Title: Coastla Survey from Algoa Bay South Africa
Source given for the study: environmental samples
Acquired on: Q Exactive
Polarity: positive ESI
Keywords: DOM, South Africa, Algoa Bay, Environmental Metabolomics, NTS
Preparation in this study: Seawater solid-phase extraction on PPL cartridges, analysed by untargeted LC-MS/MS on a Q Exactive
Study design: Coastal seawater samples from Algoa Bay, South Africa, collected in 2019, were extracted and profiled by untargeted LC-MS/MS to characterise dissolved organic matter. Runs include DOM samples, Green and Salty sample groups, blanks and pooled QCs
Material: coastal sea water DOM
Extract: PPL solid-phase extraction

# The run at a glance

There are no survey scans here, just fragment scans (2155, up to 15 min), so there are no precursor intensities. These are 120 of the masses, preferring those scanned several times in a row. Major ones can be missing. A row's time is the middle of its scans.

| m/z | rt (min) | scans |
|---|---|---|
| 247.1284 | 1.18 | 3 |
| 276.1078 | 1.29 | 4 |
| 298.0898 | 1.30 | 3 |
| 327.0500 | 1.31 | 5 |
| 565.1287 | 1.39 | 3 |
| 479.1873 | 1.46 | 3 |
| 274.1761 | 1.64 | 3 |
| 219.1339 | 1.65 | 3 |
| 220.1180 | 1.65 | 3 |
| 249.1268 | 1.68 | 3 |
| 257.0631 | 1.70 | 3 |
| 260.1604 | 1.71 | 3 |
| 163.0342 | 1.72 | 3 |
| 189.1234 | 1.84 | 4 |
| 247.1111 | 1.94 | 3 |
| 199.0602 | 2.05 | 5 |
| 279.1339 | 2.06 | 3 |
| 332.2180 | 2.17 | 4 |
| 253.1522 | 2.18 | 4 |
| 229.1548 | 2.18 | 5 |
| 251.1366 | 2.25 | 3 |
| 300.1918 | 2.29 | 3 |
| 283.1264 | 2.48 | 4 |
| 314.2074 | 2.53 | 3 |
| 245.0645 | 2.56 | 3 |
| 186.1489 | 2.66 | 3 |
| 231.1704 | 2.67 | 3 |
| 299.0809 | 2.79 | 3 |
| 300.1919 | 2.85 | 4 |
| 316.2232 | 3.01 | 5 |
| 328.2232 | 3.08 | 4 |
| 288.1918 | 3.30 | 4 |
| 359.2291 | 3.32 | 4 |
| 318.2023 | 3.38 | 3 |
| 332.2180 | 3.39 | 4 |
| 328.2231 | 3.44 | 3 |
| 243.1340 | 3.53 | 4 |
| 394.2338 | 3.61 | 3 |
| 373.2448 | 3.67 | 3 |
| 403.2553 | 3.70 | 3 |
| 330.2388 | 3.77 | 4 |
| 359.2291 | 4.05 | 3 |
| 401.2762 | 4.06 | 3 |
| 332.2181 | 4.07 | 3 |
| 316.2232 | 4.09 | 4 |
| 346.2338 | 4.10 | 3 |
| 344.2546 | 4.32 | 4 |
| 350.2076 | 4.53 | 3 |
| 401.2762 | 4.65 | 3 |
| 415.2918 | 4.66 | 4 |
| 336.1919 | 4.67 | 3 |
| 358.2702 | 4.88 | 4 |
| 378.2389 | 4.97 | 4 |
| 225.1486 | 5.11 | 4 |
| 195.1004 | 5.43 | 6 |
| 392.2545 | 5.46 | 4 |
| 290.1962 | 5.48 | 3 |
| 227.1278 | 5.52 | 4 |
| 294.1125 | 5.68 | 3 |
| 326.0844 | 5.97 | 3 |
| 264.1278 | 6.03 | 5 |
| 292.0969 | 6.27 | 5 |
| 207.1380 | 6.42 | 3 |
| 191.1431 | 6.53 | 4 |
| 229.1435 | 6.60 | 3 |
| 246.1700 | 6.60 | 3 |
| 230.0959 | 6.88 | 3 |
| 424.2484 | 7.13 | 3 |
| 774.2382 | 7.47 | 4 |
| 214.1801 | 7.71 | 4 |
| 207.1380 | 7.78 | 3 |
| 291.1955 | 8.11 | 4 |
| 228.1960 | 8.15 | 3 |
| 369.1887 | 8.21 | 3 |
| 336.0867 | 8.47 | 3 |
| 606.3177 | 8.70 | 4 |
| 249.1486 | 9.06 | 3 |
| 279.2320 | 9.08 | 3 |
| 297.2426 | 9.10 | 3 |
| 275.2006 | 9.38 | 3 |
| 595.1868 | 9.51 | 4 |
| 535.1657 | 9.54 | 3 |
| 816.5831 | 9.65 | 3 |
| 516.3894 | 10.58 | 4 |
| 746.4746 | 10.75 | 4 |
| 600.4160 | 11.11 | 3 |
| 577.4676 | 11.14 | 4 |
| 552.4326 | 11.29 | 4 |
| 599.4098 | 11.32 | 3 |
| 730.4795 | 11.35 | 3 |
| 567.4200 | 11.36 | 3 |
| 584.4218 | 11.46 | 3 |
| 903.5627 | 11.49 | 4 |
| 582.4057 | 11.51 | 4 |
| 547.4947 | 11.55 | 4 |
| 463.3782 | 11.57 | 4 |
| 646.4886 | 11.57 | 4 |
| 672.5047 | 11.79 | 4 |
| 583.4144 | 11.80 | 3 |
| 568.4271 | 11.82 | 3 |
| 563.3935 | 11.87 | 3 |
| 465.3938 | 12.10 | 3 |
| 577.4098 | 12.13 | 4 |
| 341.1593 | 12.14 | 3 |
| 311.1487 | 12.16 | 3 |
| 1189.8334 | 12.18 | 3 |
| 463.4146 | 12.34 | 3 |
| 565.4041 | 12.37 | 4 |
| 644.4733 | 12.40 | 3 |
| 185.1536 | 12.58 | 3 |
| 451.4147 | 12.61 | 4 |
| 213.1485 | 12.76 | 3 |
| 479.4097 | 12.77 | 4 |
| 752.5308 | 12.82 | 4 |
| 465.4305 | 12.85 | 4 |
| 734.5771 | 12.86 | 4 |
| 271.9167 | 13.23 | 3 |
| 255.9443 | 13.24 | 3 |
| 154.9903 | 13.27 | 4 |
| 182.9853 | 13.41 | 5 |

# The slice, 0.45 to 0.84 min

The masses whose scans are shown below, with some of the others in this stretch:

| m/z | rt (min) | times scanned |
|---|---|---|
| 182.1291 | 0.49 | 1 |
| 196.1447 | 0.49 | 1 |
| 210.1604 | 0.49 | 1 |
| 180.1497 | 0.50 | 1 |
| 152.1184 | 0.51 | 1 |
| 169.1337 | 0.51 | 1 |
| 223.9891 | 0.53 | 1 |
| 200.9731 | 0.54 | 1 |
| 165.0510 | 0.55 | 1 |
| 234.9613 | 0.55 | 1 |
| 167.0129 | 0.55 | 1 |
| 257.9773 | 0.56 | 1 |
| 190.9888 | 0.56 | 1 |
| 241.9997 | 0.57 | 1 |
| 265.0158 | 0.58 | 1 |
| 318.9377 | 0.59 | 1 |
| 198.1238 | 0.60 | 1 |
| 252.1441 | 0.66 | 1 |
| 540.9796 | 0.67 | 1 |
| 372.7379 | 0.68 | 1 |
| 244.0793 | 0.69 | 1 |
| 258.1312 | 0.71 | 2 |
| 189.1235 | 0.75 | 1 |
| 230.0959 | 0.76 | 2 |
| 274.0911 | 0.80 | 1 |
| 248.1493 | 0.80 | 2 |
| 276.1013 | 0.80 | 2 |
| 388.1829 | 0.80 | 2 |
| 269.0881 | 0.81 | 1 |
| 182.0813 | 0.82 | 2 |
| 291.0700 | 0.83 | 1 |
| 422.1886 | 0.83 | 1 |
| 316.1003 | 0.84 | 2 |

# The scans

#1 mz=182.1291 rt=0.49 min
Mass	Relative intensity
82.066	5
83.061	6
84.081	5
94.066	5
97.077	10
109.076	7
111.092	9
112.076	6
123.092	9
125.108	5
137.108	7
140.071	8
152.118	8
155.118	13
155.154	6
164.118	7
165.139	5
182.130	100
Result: C9H16N3O+; most likely C9H15N3O as [M+H]+. No structure assigned.
Peaks:
  82.066 C5H8N+
  83.061 C4H7N2+ (loss of C5H9NO)
  84.081 C5H10N+ (loss of C4H6N2O)
  94.066 C6H8N+ (loss of C3H8N2O)
  97.077 C5H9N2+ (loss of C4H7NO)
  109.076 C6H9N2+ (loss of C3H7NO)
  111.092 C6H11N2+ (loss of C3H5NO)
  112.076 C6H10NO+ (loss of C3H6N2)
  123.092 C7H11N2+ (loss of C2H5NO)
  125.108 C7H13N2+ (loss of C2H3NO)
  137.108 C8H13N2+ (loss of CH3NO)
  152.118 C8H14N3+ (loss of CH2O)
  155.118 C8H15N2O+ (loss of HCN)
  164.118 C9H14N3+ (loss of H2O)
  182.130 C9H16N3O+ precursor

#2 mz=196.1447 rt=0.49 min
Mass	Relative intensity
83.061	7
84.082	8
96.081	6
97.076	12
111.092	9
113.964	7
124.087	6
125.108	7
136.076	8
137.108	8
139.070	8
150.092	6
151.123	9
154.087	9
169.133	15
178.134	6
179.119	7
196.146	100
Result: Ion formula probably C10H18N3O+.
Peaks:
  83.061 C4H7N2+
  84.082 C5H10N+
  96.081 C6H10N+
  97.076 C5H9N2+ (loss of C5H9NO)
  111.092 C6H11N2+ (loss of C4H7NO)
  124.087 C6H10N3+ (loss of C4H8O)
  125.108 C7H13N2+ (loss of C3H5NO)
  136.076 C8H10NO+ (loss of C2H8N2)
  137.108 C8H13N2+ (loss of C2H5NO)
  150.092 C9H12NO+ (loss of CH6N2)
  151.123 C9H15N2+ (loss of CH3NO)
  169.133 C9H17N2O+ (loss of HCN)
  178.134 C10H16N3+ (loss of H2O)
  179.119 C10H15N2O+ (loss of NH3)
  196.146 C10H18N3O+ precursor

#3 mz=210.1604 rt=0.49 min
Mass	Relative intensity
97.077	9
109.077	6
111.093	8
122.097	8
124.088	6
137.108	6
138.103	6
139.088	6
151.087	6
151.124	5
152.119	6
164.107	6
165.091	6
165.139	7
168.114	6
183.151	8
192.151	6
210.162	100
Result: The ion is C11H20N3O+. Another ion of the same compound would help confirm this.
Peaks:
  97.077 C5H9N2+
  109.077 C6H9N2+
  111.093 C6H11N2+ (loss of C5H9NO)
  122.097 C8H12N+ (loss of C3H8N2O)
  124.088 C6H10N3+ (loss of C5H10O)
  137.108 C8H13N2+ (loss of C3H7NO)
  138.103 C7H12N3+ (loss of C4H8O)
  139.088 C7H11N2O+ (loss of C4H9N)
  151.087 C8H11N2O+ (loss of C3H9N)
  151.124 C9H15N2+ (loss of C2H5NO)
  152.119 C8H14N3+ (loss of C3H6O)
  164.107 C10H14NO+ (loss of CH6N2)
  165.139 C10H17N2+ (loss of CH3NO)
  168.114 C8H14N3O+ (loss of C3H6)
  183.151 C10H19N2O+ (loss of HCN)
  210.162 C11H20N3O+ precursor

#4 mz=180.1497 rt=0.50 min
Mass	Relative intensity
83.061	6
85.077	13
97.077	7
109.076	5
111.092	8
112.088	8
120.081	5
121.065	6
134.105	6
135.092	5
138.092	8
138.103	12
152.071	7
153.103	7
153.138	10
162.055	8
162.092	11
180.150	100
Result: Ion formula probably C10H18N3+.
Peaks:
  83.061 C4H7N2+ (loss of C6H11N)
  85.077 C4H9N2+ (loss of C6H9N)
  97.077 C5H9N2+ (loss of C5H9N)
  109.076 C6H9N2+ (loss of C4H9N)
  111.092 C6H11N2+ (loss of C4H7N)
  112.088 C5H10N3+ (loss of C5H8)
  120.081 C8H10N+ (loss of C2H8N2)
  135.092 C8H11N2+ (loss of C2H7N)
  138.103 C7H12N3+ (loss of C3H6)
  180.150 C10H18N3+ precursor

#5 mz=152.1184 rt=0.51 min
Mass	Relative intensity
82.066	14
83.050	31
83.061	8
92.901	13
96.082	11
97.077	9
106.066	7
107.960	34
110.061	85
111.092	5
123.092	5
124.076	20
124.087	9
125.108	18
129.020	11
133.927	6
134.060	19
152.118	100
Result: The ion is C8H14N3+. A better scan would help confirm this.

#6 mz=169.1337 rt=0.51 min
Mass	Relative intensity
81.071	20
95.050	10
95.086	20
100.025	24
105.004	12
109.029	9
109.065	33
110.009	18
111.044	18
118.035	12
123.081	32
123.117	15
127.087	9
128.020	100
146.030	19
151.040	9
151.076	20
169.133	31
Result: Ion formula probably C9H17N2O+.

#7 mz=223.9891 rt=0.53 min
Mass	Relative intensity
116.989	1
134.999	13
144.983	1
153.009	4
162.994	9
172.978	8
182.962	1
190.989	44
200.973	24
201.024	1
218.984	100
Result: Reads as metal adduct ion.

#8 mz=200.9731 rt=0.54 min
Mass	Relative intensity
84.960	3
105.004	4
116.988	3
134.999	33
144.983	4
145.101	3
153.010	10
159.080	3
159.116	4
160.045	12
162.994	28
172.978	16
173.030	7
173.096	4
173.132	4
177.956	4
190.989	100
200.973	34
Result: Probably not a sample metabolite as such: calcium adduct ion, CaC8H3NO3+.

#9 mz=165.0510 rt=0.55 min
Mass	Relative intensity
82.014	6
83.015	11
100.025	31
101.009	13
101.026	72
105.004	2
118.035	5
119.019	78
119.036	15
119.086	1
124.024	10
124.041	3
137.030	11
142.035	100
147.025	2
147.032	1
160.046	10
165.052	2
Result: Probably not a sample metabolite as such: magnesium adduct ion, MgC6H9N2O2+.

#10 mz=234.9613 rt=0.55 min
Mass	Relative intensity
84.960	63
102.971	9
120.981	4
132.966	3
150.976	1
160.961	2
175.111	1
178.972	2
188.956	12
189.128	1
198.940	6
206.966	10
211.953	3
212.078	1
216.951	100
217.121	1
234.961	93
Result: Reads as inorganic or metal-containing ion.

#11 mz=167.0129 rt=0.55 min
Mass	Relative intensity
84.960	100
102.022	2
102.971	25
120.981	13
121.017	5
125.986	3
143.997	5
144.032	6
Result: Reads as inorganic or metal-containing ion.

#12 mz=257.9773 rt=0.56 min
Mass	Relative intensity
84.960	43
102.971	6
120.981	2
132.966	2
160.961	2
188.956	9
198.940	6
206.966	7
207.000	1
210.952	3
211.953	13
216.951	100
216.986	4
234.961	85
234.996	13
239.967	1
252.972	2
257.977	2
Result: Reads as inorganic or metal-containing ion.

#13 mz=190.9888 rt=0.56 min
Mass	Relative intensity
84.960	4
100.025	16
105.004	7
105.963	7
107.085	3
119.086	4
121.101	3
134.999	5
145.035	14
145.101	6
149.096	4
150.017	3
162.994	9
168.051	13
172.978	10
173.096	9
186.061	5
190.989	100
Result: Neutral losses: H2O to 172.978, CO to 162.994. Formula: undetermined. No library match.

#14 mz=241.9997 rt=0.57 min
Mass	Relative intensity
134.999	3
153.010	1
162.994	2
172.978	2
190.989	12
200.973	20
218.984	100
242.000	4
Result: Reads as inorganic or metal-containing ion.

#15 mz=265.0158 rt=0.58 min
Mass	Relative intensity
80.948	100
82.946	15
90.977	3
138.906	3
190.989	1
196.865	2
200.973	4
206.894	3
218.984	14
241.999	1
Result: Reads as inorganic or metal-containing ion.

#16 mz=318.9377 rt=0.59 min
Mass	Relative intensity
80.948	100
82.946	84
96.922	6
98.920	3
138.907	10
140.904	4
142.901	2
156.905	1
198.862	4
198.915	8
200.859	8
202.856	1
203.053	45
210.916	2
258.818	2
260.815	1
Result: Reads as inorganic or metal-containing ion.

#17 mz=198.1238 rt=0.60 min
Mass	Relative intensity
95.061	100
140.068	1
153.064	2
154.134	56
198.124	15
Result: The ion is C9H16N3O2+.
Possible structures for C9H15N3O2 [M+H]+ (probability):
  0.36 Hercynine, C[N+](C)(C)C(Cc1cnc[nH]1)C(=O)[O-]
  0.64 other
Peaks:
  95.061 C5H7N2+
  154.134 C8H16N3+ (loss of CO2)
  198.124 C9H16N3O2+ precursor

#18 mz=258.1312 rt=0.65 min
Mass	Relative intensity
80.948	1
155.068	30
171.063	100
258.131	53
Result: Ion formula probably C10H21NNaO5+.
Peaks:
  155.068 C6H12NaO3+
  171.063 C6H12NaO4+ (loss of C4H9NO)
  258.131 C10H21NNaO5+ precursor

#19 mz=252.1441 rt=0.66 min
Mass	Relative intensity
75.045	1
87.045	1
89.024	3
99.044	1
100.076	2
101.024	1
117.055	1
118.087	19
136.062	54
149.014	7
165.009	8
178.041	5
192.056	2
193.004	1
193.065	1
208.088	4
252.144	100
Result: Ion formula probably C10H22NO6+. A better scan would help confirm this.

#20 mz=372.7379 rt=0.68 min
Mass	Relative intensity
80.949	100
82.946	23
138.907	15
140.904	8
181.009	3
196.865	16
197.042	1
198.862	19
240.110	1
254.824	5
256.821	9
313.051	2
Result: Reads as inorganic or metal-containing ion.

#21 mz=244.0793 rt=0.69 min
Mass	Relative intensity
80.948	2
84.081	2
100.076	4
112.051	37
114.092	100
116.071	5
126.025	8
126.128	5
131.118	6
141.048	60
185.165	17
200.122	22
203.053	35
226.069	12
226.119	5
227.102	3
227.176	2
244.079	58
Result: Ion formula probably C8H15NNaO6+. Another ion of the same compound would help confirm this.
Peaks:
  100.076 C5H10NO+
  114.092 C6H12NO+
  116.071 C5H10NO2+
  203.053 C6H12NaO6+ (loss of C2H3N)
  226.069 C8H13NNaO5+ (loss of H2O)
  244.079 C8H15NNaO6+ precursor

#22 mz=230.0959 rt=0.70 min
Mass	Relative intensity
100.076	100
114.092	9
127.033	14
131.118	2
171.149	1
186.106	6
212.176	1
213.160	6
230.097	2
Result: The ion is C9H16N3O2S+. Class: Carboxylic acids and derivatives.
Peaks:
  100.076 C5H10NO+
  114.092 C6H12NO+
  127.033 C5H7N2S+
  186.106 C8H16N3S+ (loss of CO2)
  230.097 C9H16N3O2S+ precursor

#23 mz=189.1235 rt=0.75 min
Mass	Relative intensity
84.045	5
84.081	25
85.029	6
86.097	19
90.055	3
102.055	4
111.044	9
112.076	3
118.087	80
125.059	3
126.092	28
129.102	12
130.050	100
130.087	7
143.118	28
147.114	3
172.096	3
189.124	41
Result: C8H17N2O3+; most likely C8H16N2O3 as [M+H]+. No structure assigned. Class: Carboxylic acids and derivatives.
Possible structures for C8H16N2O3 [M+H]+ (probability):
  0.13 Ala-Val, CC(N)C(=O)NC(C(=O)O)C(C)C
  0.11 2-(3-aminopropanoylamino)-3-methylbutanoic acid, CC(C)C(NC(=O)CCN)C(=O)O
  0.03 N-alpha-acetyllysine, CC(=O)NC(CCCCN)C(=O)O
  0.73 other
Peaks:
  84.045 C4H6NO+
  84.081 C5H10N+
  85.029 C4H5O2+
  86.097 C5H12N+
  102.055 C4H8NO2+ (loss of C4H9NO)
  111.044 C6H7O2+
  118.087 C5H12NO2+ (loss of C3H5NO)
  126.092 C7H12NO+ (loss of CH5NO2)
  129.102 C6H13N2O+ (loss of C2H4O2)
  130.050 C5H8NO3+ (loss of C3H9N)
  130.087 C6H12NO2+ (loss of C2H5NO)
  143.118 C7H15N2O+ (loss of CH2O2)
  189.124 C8H17N2O3+ precursor

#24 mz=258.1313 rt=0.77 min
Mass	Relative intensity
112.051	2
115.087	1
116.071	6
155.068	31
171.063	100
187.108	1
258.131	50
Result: Ion formula probably C10H21NNaO5+. Another ion of the same compound would help confirm this.
Peaks:
  116.071 C5H10NO2+
  155.068 C6H12NaO3+
  171.063 C6H12NaO4+ (loss of C4H9NO)
  258.131 C10H21NNaO5+ precursor

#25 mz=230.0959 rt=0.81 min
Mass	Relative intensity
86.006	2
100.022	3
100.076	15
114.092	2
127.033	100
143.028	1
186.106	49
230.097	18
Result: Ergothioneine, C9H15N3O2S, [M+H]+, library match (level 2). SMILES C[N+](C)(C)C(Cc1c[nH]c(=S)[nH]1)C(=O)[O-].
Peaks:
  86.006 C3H4NS+
  100.022 C4H6NS+
  127.033 C5H7N2S+
  143.028 C5H7N2OS+ (loss of C4H9NO)
  186.106 C8H16N3S+ (loss of CO2)
  230.097 C9H16N3O2S+ precursor

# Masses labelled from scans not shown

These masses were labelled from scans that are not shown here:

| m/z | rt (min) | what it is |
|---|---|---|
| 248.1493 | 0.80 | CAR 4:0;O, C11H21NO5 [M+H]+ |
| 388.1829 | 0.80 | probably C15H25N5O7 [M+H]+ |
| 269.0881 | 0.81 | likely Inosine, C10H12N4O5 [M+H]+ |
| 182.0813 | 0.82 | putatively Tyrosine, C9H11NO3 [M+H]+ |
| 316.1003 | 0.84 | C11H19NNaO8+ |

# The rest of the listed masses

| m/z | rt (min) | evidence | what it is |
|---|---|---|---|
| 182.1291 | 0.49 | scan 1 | probably C9H15N3O [M+H]+ |
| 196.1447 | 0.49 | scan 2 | tentatively C10H18N3O+ |
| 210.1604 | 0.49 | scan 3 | probably C11H20N3O+ |
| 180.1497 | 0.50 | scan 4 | tentatively C10H18N3+ |
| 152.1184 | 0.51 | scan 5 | probably C8H14N3+ |
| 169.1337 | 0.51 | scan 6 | tentatively C9H17N2O+ |
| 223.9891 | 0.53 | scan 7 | probably a metal adduct ion |
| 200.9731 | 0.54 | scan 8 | probably a calcium adduct ion |
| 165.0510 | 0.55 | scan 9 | probably a magnesium adduct ion |
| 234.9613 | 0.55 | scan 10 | probably an inorganic or metal-containing ion |
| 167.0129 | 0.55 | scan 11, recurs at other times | probably an inorganic or metal-containing ion (perhaps background, or a peak's tail) |
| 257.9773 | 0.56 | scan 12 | probably an inorganic or metal-containing ion |
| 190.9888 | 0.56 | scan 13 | not assigned |
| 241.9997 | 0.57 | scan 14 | probably an inorganic or metal-containing ion |
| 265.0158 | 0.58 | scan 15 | probably an inorganic or metal-containing ion |
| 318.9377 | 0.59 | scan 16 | probably an inorganic or metal-containing ion |
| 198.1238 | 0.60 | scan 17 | C9H16N3O2+ |
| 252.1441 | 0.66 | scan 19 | tentatively C10H22NO6+ |
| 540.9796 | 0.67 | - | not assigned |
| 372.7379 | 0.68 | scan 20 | probably an inorganic or metal-containing ion |
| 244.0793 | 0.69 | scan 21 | tentatively C8H15NNaO6+ |
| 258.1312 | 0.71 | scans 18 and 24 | tentatively C10H21NNaO5+ |
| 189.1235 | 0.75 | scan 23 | probably C8H16N2O3 [M+H]+ |
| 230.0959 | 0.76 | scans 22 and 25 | putatively Ergothioneine, C9H15N3O2S [M+H]+ |
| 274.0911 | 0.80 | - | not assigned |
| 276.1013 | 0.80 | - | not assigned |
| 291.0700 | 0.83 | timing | probably [M+Na]+ of the molecule that gives 269.0881 (likely Inosine) |
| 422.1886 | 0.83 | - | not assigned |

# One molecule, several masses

- At 0.81 min, 2 masses probably come from one molecule, likely Inosine (C10H12N4O5): 269.0881 [M+H]+ and 291.0700 [M+Na]+.